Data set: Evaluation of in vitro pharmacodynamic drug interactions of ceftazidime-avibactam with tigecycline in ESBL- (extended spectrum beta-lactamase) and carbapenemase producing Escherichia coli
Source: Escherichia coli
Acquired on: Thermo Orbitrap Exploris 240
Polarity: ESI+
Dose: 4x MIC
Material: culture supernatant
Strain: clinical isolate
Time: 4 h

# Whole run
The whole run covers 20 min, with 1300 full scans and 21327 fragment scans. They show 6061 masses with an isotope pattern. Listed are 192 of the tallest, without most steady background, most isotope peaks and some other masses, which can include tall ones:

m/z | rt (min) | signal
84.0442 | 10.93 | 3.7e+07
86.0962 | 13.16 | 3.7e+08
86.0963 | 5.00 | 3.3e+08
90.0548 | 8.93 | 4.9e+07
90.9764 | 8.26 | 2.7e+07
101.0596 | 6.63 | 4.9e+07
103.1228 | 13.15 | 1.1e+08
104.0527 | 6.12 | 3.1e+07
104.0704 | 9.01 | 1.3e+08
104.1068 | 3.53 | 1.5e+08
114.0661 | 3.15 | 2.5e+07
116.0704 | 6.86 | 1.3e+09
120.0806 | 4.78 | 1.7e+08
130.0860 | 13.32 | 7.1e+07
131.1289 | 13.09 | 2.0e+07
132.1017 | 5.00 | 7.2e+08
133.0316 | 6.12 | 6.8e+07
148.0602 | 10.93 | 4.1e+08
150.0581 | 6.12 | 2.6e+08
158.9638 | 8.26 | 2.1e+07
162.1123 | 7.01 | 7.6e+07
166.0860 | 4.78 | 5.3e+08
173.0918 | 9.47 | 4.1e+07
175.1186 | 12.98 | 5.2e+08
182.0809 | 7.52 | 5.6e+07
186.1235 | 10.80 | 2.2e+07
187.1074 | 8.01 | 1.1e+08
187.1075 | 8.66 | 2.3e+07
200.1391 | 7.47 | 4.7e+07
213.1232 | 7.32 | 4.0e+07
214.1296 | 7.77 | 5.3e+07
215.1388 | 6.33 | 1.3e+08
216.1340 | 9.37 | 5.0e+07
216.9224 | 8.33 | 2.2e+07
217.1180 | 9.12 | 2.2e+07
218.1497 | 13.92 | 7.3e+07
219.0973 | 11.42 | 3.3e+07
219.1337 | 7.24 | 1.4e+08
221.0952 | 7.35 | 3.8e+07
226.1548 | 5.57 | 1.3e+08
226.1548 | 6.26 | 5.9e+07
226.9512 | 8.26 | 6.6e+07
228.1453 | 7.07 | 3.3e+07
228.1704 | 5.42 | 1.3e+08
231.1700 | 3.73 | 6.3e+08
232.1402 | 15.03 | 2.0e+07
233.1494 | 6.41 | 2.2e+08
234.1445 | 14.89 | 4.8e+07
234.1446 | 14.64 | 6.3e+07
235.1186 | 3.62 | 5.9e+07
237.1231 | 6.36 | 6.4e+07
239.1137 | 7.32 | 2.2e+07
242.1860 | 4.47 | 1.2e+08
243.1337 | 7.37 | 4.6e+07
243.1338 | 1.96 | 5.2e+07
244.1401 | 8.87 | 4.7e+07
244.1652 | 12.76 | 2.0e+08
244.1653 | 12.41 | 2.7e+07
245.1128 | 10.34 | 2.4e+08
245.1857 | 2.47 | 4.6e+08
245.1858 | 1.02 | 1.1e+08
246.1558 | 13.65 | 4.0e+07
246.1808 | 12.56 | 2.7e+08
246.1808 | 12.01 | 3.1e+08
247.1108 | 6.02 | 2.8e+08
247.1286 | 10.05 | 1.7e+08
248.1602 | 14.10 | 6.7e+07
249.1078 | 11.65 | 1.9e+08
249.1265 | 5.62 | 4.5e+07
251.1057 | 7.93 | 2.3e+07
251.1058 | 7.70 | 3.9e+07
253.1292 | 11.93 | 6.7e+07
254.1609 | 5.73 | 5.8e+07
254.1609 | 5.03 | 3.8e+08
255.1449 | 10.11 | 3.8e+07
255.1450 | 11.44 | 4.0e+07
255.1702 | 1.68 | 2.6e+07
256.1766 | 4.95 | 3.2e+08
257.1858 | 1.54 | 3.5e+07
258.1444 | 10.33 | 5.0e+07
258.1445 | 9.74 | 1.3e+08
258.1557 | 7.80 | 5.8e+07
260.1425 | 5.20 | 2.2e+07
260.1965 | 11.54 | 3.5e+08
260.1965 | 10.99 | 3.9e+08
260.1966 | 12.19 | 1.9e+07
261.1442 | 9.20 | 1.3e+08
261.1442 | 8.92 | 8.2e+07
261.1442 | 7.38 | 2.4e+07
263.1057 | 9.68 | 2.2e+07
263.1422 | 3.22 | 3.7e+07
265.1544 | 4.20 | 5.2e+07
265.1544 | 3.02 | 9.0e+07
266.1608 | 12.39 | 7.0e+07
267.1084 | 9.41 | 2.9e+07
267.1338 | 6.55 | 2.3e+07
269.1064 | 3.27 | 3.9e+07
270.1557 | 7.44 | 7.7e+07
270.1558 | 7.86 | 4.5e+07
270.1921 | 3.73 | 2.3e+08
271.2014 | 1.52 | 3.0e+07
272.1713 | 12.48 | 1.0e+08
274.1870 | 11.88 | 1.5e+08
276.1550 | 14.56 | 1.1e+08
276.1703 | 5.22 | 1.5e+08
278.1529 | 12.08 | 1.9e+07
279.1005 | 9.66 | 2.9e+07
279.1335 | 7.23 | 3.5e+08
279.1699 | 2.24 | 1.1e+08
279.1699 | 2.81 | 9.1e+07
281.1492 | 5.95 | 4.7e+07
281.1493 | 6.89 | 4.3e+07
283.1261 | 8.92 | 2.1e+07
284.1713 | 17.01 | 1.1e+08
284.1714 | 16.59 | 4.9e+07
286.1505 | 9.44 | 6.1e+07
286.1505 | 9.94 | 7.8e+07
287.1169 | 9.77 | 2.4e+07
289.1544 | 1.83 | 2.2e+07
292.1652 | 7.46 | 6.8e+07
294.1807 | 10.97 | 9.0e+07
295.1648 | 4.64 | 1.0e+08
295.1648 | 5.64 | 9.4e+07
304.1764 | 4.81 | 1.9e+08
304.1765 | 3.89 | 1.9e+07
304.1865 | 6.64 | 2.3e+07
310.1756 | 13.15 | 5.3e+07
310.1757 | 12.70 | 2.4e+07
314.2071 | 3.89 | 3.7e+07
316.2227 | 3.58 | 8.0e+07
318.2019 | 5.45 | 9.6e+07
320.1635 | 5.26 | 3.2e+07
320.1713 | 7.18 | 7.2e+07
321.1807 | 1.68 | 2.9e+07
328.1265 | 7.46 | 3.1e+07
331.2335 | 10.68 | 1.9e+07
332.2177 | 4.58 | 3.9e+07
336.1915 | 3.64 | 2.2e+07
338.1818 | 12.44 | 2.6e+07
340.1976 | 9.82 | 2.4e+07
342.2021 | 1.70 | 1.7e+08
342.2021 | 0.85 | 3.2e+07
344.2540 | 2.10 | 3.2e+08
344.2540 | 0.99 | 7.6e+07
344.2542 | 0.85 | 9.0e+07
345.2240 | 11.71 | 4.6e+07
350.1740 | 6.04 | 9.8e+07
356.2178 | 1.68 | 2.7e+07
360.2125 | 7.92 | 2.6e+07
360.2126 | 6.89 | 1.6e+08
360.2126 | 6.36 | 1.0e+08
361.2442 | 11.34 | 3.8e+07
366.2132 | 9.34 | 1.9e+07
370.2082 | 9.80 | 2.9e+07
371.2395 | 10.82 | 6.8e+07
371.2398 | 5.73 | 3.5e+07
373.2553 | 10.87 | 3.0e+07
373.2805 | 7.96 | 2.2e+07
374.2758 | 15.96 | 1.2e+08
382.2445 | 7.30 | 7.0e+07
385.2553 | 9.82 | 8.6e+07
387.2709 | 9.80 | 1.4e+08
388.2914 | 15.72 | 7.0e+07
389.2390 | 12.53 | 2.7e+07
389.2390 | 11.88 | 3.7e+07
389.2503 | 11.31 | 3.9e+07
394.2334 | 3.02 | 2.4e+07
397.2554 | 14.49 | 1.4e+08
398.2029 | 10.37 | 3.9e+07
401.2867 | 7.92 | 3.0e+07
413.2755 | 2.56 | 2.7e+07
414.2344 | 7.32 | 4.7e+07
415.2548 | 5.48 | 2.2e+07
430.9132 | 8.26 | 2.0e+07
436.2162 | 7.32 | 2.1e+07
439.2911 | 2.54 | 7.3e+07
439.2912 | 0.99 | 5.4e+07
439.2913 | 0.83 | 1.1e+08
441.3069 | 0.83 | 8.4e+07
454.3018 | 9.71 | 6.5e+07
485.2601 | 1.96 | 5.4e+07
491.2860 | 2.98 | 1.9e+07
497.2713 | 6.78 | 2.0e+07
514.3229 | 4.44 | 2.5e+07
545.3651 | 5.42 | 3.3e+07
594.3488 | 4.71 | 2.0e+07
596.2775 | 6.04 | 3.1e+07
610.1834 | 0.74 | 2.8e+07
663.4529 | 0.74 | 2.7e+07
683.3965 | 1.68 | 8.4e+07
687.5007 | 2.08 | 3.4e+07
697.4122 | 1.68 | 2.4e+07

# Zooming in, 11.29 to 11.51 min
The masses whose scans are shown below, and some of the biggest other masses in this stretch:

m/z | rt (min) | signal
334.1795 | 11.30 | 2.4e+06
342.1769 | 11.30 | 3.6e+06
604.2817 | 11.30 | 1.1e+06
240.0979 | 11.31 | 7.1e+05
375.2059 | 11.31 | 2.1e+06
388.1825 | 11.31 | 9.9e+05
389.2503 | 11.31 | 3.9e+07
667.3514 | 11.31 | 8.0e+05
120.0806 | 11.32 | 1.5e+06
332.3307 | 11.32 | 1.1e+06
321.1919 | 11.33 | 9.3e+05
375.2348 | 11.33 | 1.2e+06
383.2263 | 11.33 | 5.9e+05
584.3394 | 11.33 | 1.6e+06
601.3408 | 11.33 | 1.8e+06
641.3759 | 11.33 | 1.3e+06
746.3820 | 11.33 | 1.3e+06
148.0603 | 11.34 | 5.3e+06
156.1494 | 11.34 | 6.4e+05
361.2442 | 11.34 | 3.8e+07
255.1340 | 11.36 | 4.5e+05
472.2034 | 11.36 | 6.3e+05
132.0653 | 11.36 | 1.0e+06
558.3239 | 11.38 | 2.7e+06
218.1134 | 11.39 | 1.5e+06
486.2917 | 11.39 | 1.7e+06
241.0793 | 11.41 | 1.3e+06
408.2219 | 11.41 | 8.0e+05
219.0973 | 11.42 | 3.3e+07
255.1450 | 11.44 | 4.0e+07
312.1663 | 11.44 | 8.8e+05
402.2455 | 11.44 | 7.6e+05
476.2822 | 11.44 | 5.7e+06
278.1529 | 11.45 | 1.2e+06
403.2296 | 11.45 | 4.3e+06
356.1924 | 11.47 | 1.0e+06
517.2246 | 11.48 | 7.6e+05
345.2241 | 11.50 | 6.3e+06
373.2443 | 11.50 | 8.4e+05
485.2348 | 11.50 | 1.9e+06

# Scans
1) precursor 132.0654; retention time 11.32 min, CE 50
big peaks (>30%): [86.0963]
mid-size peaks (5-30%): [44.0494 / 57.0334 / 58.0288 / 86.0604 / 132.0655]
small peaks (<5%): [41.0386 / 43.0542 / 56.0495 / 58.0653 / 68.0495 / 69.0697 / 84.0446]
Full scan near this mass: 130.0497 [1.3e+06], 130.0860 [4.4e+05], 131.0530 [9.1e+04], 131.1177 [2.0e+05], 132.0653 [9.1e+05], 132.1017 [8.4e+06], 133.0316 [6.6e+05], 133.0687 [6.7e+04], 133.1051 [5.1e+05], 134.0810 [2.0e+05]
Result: Ion formula C5H10NO3+; adduct and structure open. Some main peaks are unassigned, so the spectrum may be mixed. The spectrum may be mixed.

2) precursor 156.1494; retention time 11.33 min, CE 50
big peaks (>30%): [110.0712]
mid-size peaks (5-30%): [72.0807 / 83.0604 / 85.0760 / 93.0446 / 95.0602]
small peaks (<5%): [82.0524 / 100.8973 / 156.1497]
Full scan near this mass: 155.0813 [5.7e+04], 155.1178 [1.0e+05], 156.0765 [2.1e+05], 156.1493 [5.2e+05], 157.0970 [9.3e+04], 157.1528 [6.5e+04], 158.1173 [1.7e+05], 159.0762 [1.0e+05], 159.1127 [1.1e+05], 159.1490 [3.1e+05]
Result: Ion C8H18N3+, likely [M+H]+ of C8H17N3; structure open. Some main peaks are unassigned, so the spectrum may be mixed.

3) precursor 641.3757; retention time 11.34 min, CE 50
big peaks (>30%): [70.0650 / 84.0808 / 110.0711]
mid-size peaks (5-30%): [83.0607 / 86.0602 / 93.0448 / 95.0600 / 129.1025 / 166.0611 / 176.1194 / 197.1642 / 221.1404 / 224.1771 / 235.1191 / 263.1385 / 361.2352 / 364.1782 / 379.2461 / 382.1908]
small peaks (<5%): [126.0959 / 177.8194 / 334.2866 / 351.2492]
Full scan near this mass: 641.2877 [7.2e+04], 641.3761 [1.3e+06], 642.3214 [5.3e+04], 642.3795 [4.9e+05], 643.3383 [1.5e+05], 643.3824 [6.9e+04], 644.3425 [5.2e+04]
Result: Tentatively CCC(C)C(NC(=O)C(N)CCCCN)C(=O)NC(Cc1cnc[nH]1)C(=O)N1CCCC1C(=O)NC(Cc1ccccc1)C(=O)O or a related isomer (C32H48N8O6, [M+H]+). (p = 0.53). Class: Polypeptides.
Structure candidates for C32H48N8O6 [M+H]+, most likely first: CCC(C)C(NC(=O)C(N)CCCCN)C(=O)NC(Cc1cnc[nH]1)C(=O)N1CCCC1C(=O)NC(Cc1ccccc1)C(=O)O 0.24 | CC(C)CC(NC(=O)C(N)CCCCN)C(=O)NC(Cc1cnc[nH]1)C(=O)N1CCCC1C(=O)NC(Cc1ccccc1)C(=O)O (in silico) 0.04 | none of these 0.72
Assigned peaks: m/z 379.2461 C20H33N3O4+• | m/z 361.2352 C18H29N6O2+ | m/z 263.1385 C14H19N2O3+ | m/z 235.1191 C11H15N4O2+ | m/z 197.1642 C11H21N2O+ | m/z 166.0611 C7H8N3O2+ | m/z 129.1025 C6H13N2O+ | m/z 110.0711 C5H8N3+ | m/z 95.0600 C5H7N2+ | m/z 93.0448 C5H5N2+ | m/z 86.0602 C4H8NO+ | m/z 84.0808 C5H10N+ | m/z 83.0607 C4H7N2+ | m/z 70.0650 C4H8N+

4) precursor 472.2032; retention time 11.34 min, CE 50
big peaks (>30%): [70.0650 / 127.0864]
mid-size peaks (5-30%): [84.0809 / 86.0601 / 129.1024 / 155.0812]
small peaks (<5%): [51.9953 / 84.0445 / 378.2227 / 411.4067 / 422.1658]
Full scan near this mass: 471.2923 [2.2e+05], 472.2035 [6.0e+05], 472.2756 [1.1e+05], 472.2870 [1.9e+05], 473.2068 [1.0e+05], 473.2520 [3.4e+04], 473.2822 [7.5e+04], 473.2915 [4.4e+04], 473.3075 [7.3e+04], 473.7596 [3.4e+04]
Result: Ion C19H30N5O9+, likely [M+H]+ of C19H29N5O9; structure open. (p = 0.85).
Assigned peaks: m/z 422.1658 C18H24N5O7+ | m/z 155.0812 C7H11N2O2+ | m/z 129.1024 C6H13N2O+ | m/z 127.0864 C6H11N2O+ | m/z 86.0601 C4H8NO+ | m/z 84.0809 C5H10N+ | m/z 70.0650 C4H8N+

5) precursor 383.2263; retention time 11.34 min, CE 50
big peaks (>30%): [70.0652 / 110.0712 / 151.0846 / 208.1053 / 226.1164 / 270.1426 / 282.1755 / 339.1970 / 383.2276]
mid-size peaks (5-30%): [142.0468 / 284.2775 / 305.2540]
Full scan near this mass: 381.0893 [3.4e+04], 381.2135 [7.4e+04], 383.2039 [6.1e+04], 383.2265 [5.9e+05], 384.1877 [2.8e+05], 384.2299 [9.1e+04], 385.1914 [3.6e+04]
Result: Ion C16H32N4NaO5+, likely [M+Na]+ of C16H32N4O5; structure open. (p = 0.96). Class: Polypeptides.
Structure candidates for C16H32N4O5 [M+Na]+, most likely first: Thr-Lys-Ile, CCC(C)C(NC(=O)C(CCCCN)NC(=O)C(N)C(C)O)C(=O)O 0.06 | Thr-Lys-Leu, CC(C)CC(NC(=O)C(CCCCN)NC(=O)C(N)C(C)O)C(=O)O 0.04 | none of these 0.90
Assigned peaks: m/z 383.2276 C16H32N4NaO5+ (precursor) | m/z 270.1426 C10H21N3NaO4+ | m/z 226.1164 C8H17N3NaO3+ | m/z 208.1053 C8H15N3NaO2+ | m/z 151.0846 C6H12N2NaO+ | m/z 142.0468 C4H9NNaO3+ | m/z 110.0712 C5H8N3+ | m/z 70.0652 C4H8N+

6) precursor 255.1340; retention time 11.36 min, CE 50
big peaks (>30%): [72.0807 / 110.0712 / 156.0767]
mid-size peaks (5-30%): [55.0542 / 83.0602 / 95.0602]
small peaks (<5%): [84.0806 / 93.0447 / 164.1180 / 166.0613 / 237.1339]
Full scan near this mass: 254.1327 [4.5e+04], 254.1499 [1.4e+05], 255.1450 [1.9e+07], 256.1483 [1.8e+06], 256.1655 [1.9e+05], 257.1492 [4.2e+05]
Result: By mass alone: 110.0712 C5H8N3+, 95.0602 C5H7N2+, 83.0602 C4H7N2+, 72.0807 C4H10N+, 55.0542 C4H7+. Often a marker: 110.0712 (histidine immonium); isomers are possible. The spectrum may be mixed.

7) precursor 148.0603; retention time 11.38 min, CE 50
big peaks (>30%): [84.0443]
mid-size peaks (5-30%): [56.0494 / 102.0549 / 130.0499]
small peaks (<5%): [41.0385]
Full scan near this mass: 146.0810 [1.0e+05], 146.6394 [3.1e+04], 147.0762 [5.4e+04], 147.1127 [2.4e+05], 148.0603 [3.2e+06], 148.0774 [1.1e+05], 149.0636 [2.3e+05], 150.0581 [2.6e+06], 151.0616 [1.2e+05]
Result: glutamic acid, C5H9NO4, [M+H]+, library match (level 2). SMILES OC(=O)CCC(N)C(=O)O.
Assigned peaks: m/z 130.0499 C5H8NO3+ loss of H2O | m/z 102.0549 C4H8NO2+ loss of CH2O2 | m/z 84.0443 C4H6NO+ loss of CH2O2 + H2O | m/z 56.0494 C3H6N+ loss of C2H4O4

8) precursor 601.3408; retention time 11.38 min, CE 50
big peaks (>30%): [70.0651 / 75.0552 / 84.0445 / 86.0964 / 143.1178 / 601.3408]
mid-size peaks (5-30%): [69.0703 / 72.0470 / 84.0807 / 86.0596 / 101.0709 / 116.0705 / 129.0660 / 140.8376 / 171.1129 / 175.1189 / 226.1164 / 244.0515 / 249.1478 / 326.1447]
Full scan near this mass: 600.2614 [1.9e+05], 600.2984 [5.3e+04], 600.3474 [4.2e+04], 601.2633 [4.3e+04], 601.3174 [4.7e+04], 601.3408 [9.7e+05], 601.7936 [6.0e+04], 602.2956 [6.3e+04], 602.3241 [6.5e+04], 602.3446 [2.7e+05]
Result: Ion C24H45N10O8+, likely [M+H]+ of C24H44N10O8; structure open. (p = 0.95). Class: Polypeptides.
Assigned peaks: m/z 601.3408 C24H45N10O8+ (precursor) | m/z 249.1478 C15H21O3+ | m/z 175.1189 C6H15N4O2+ | m/z 171.1129 C8H15N2O2+ | m/z 143.1178 C7H15N2O+ | m/z 129.0660 C5H9N2O2+ | m/z 116.0705 C5H10NO2+ | m/z 101.0709 C4H9N2O+ | m/z 86.0964 C5H12N+ | m/z 86.0596 C4H8NO+ | m/z 84.0807 C5H10N+ | m/z 84.0445 C4H6NO+ | m/z 75.0552 C2H7N2O+ | m/z 70.0651 C4H8N+ | m/z 69.0703 C5H9+

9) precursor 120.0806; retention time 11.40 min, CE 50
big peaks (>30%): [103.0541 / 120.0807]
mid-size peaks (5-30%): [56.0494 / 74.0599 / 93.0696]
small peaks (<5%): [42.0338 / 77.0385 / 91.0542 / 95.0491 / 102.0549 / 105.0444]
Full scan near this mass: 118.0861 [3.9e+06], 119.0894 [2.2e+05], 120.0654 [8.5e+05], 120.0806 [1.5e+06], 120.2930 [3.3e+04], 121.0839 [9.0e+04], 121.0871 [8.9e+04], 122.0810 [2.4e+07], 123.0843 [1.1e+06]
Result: Ion formula C8H10N+; adduct and structure open. Possibly formed in the source. (p = 1.00).
Assigned peaks: m/z 120.0807 C8H10N+ (precursor) | m/z 103.0541 C8H7+ loss of NH3 | m/z 93.0696 C7H9+ loss of HCN | m/z 91.0542 C7H7+ loss of CH3N | m/z 77.0385 C6H5+ loss of C2H5N | m/z 56.0494 C3H6N+ loss of C5H4

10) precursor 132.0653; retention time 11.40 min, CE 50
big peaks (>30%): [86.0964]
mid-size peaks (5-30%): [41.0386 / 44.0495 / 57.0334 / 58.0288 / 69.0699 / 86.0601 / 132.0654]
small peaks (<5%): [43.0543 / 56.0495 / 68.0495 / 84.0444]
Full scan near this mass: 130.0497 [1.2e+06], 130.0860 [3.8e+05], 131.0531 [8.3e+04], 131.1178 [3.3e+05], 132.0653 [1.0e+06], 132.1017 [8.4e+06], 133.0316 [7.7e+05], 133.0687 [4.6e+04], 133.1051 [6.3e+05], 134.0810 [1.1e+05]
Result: Ion formula C5H10NO3+; adduct and structure open. Some main peaks are unassigned, so the spectrum may be mixed. The spectrum may be mixed.

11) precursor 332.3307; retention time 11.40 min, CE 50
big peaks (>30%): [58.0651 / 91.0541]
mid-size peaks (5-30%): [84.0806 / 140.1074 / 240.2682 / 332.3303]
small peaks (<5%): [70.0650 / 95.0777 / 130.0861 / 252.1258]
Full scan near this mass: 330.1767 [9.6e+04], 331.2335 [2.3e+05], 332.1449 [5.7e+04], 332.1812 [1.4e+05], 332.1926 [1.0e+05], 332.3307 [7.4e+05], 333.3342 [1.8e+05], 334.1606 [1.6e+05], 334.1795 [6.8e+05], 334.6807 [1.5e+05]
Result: Ion formula C23H42N+; adduct and structure open. (p = 1.00). Class: Benzene and substituted derivatives.
Assigned peaks: m/z 332.3303 C23H42N+ (precursor) | m/z 240.2682 C16H34N+ loss of C7H8 | m/z 91.0541 C7H7+ | m/z 84.0806 C5H10N+ | m/z 70.0650 C4H8N+ | m/z 58.0651 C3H8N+

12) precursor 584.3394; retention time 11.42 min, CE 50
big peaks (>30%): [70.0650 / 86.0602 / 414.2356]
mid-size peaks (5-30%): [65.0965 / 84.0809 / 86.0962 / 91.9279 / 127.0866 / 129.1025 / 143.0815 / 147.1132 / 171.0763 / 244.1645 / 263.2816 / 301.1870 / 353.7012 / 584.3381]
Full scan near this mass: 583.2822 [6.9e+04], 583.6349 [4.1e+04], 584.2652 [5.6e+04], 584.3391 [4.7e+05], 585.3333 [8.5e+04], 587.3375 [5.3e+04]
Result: Ion C26H46N7O8+, likely [M+H]+ of C26H45N7O8; structure open. (p = 0.97).
Assigned peaks: m/z 584.3381 C26H46N7O8+ (precursor) | m/z 414.2356 C20H34N2O7+• | m/z 301.1870 C13H25N4O4+ | m/z 244.1645 C11H22N3O3+ | m/z 171.0763 C7H11N2O3+ | m/z 147.1132 C6H15N2O2+ | m/z 143.0815 C6H11N2O2+ | m/z 129.1025 C6H13N2O+ | m/z 127.0866 C6H11N2O+ | m/z 86.0962 C5H12N+ | m/z 86.0602 C4H8NO+ | m/z 84.0809 C5H10N+ | m/z 70.0650 C4H8N+

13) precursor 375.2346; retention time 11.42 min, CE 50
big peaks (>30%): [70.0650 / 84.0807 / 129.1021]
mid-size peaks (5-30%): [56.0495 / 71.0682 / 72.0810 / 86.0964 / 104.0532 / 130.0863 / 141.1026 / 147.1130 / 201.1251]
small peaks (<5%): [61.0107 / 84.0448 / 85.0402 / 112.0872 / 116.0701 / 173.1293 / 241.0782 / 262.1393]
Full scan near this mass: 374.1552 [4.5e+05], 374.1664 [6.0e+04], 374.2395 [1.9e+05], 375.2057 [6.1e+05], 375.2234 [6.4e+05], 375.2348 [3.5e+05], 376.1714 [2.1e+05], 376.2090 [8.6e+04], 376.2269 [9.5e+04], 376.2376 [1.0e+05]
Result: Ion C15H31N6O5+, likely [M+H]+ of C15H30N6O5; structure open. (p = 0.96).
Assigned peaks: m/z 262.1393 C10H20N3O5+ | m/z 173.1293 C8H17N2O2+ | m/z 147.1130 C6H15N2O2+ | m/z 141.1026 C7H13N2O+ | m/z 130.0863 C6H12NO2+ | m/z 129.1021 C6H13N2O+ | m/z 116.0701 C5H10NO2+ | m/z 112.0872 C5H10N3+ | m/z 86.0964 C5H12N+ | m/z 84.0807 C5H10N+ | m/z 84.0448 C4H6NO+ | m/z 72.0810 C4H10N+ | m/z 70.0650 C4H8N+ | m/z 56.0495 C3H6N+

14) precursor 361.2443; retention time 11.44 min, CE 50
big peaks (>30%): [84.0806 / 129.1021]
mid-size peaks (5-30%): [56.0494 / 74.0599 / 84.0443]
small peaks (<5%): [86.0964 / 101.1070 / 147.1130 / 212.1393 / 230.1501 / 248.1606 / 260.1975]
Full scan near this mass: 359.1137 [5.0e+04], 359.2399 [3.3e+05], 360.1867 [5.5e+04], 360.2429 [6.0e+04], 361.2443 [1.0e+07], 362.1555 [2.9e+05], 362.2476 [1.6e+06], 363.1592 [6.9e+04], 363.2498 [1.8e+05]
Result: Comes out with scan 5, and the two masses fit one molecule, C16H32N4O5, as [M+Na]+ there and [M+H]+ here. The ion is then C16H33N4O5+.
Structure candidates for C16H32N4O5 [M+H]+, most likely first: Thr-Lys-Leu, CC(C)CC(NC(=O)C(CCCCN)NC(=O)C(N)C(C)O)C(=O)O 0.27 | Thr-Lys-Ile, CCC(C)C(NC(=O)C(CCCCN)NC(=O)C(N)C(C)O)C(=O)O 0.05 | none of these 0.68
Assigned peaks: m/z 260.1975 C12H26N3O3+ | m/z 230.1501 C10H20N3O3+ | m/z 129.1021 C6H13N2O+ | m/z 86.0964 C5H12N+ | m/z 84.0806 C5H10N+ | m/z 84.0443 C4H6NO+ | m/z 74.0599 C3H8NO+ | m/z 56.0494 C3H6N+

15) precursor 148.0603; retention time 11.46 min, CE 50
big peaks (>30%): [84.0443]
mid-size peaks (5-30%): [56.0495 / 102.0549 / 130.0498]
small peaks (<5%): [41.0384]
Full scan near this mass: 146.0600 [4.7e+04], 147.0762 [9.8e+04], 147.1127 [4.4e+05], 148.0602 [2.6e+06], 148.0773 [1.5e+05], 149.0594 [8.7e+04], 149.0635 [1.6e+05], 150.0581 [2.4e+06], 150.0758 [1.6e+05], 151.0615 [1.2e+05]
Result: glutamic acid, C5H9NO4, [M+H]+, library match (level 2). SMILES NC(CCC(=O)O)C(=O)O.
Assigned peaks: m/z 130.0498 C5H8NO3+ loss of H2O | m/z 102.0549 C4H8NO2+ loss of CH2O2 | m/z 84.0443 C4H6NO+ loss of CH2O2 + H2O | m/z 56.0495 C3H6N+ loss of C2H4O4

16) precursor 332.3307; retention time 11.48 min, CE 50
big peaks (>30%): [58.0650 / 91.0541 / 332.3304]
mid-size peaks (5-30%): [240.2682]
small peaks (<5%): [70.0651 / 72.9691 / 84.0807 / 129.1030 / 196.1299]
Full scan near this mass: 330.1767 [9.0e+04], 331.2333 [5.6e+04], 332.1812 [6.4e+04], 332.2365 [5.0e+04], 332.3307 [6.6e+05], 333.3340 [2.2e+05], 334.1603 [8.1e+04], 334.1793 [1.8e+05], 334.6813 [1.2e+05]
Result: Benzyl-dimethyl-tetradecylammonium, CCCCCCCCCCCCCC[N+](C)(C)Cc1ccccc1 or a close isomer (C23H42N, [M]+). (p = 0.97). Class: Benzene and substituted derivatives.
Assigned peaks: m/z 332.3304 C23H42N+ (precursor) | m/z 240.2682 C16H34N+ loss of C7H8 | m/z 91.0541 C7H7+ | m/z 70.0651 C4H8N+ | m/z 58.0650 C3H8N+

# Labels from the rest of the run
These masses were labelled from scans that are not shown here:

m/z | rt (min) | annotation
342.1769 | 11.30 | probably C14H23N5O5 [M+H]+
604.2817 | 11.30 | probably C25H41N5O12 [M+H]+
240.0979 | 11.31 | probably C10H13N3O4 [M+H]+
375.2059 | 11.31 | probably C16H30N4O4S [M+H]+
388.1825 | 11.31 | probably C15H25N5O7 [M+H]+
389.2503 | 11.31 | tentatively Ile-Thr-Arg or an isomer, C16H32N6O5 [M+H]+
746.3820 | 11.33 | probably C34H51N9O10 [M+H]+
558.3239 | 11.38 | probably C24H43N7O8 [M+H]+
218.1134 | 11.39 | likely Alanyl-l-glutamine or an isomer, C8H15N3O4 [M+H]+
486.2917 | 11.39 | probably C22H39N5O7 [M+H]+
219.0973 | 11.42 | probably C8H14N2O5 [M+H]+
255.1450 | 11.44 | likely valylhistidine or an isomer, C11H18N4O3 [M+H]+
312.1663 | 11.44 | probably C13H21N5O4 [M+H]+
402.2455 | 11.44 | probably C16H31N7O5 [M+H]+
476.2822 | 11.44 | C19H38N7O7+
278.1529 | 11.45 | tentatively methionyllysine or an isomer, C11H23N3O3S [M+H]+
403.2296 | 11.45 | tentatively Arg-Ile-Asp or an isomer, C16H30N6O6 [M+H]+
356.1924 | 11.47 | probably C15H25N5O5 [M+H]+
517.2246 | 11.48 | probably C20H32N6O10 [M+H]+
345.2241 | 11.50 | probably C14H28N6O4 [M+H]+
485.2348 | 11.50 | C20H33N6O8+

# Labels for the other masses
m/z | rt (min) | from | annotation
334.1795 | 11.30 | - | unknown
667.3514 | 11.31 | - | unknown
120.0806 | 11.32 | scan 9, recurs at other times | C8H10N+ (perhaps background, or a peak's tail)
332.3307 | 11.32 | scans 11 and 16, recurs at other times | Benzyl-dimethyl-tetradecylammonium or an isomer, C23H42N [M]+, usually a lab contaminant (perhaps background, or a peak's tail)
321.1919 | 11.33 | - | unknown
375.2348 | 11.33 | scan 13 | probably C15H30N6O5 [M+H]+
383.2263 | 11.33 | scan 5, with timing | probably [M+Na]+ of the molecule that gives 361.2442 (C16H32N4O5)
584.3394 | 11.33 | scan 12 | probably C26H45N7O8 [M+H]+
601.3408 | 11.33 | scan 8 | probably C24H44N10O8 [M+H]+
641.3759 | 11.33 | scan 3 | tentatively CCC(C)C(NC(=O)C(N)CCCCN)C(=O)NC(Cc1cnc[nH]1)C(=O)N1CCCC1C(=O)NC(Cc1ccccc1)C(=O)O or an isomer, C32H48N8O6 [M+H]+
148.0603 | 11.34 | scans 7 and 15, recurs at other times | putatively glutamic acid, C5H9NO4 [M+H]+ (perhaps background, or a peak's tail)
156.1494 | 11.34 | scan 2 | probably C8H17N3 [M+H]+ (the spectrum may be mixed)
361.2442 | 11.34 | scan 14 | probably C16H32N4O5 [M+H]+
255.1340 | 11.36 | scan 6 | unknown
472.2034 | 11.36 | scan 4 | probably C19H29N5O9 [M+H]+
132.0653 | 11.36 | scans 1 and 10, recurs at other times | probably C5H10NO3+ (the spectrum may be mixed) (perhaps background, or a peak's tail)
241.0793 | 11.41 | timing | probably [M+Na]+ of the molecule that gives 219.0973 (C8H14N2O5)
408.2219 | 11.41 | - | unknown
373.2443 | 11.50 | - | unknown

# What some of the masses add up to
- At 11.34 min, 2 masses probably come from one molecule, C16H32N4O5: 361.2442 [M+H]+ and 383.2263 [M+Na]+.
- At 11.42 min, 2 masses probably come from one molecule, C8H14N2O5: 219.0973 [M+H]+ and 241.0793 [M+Na]+.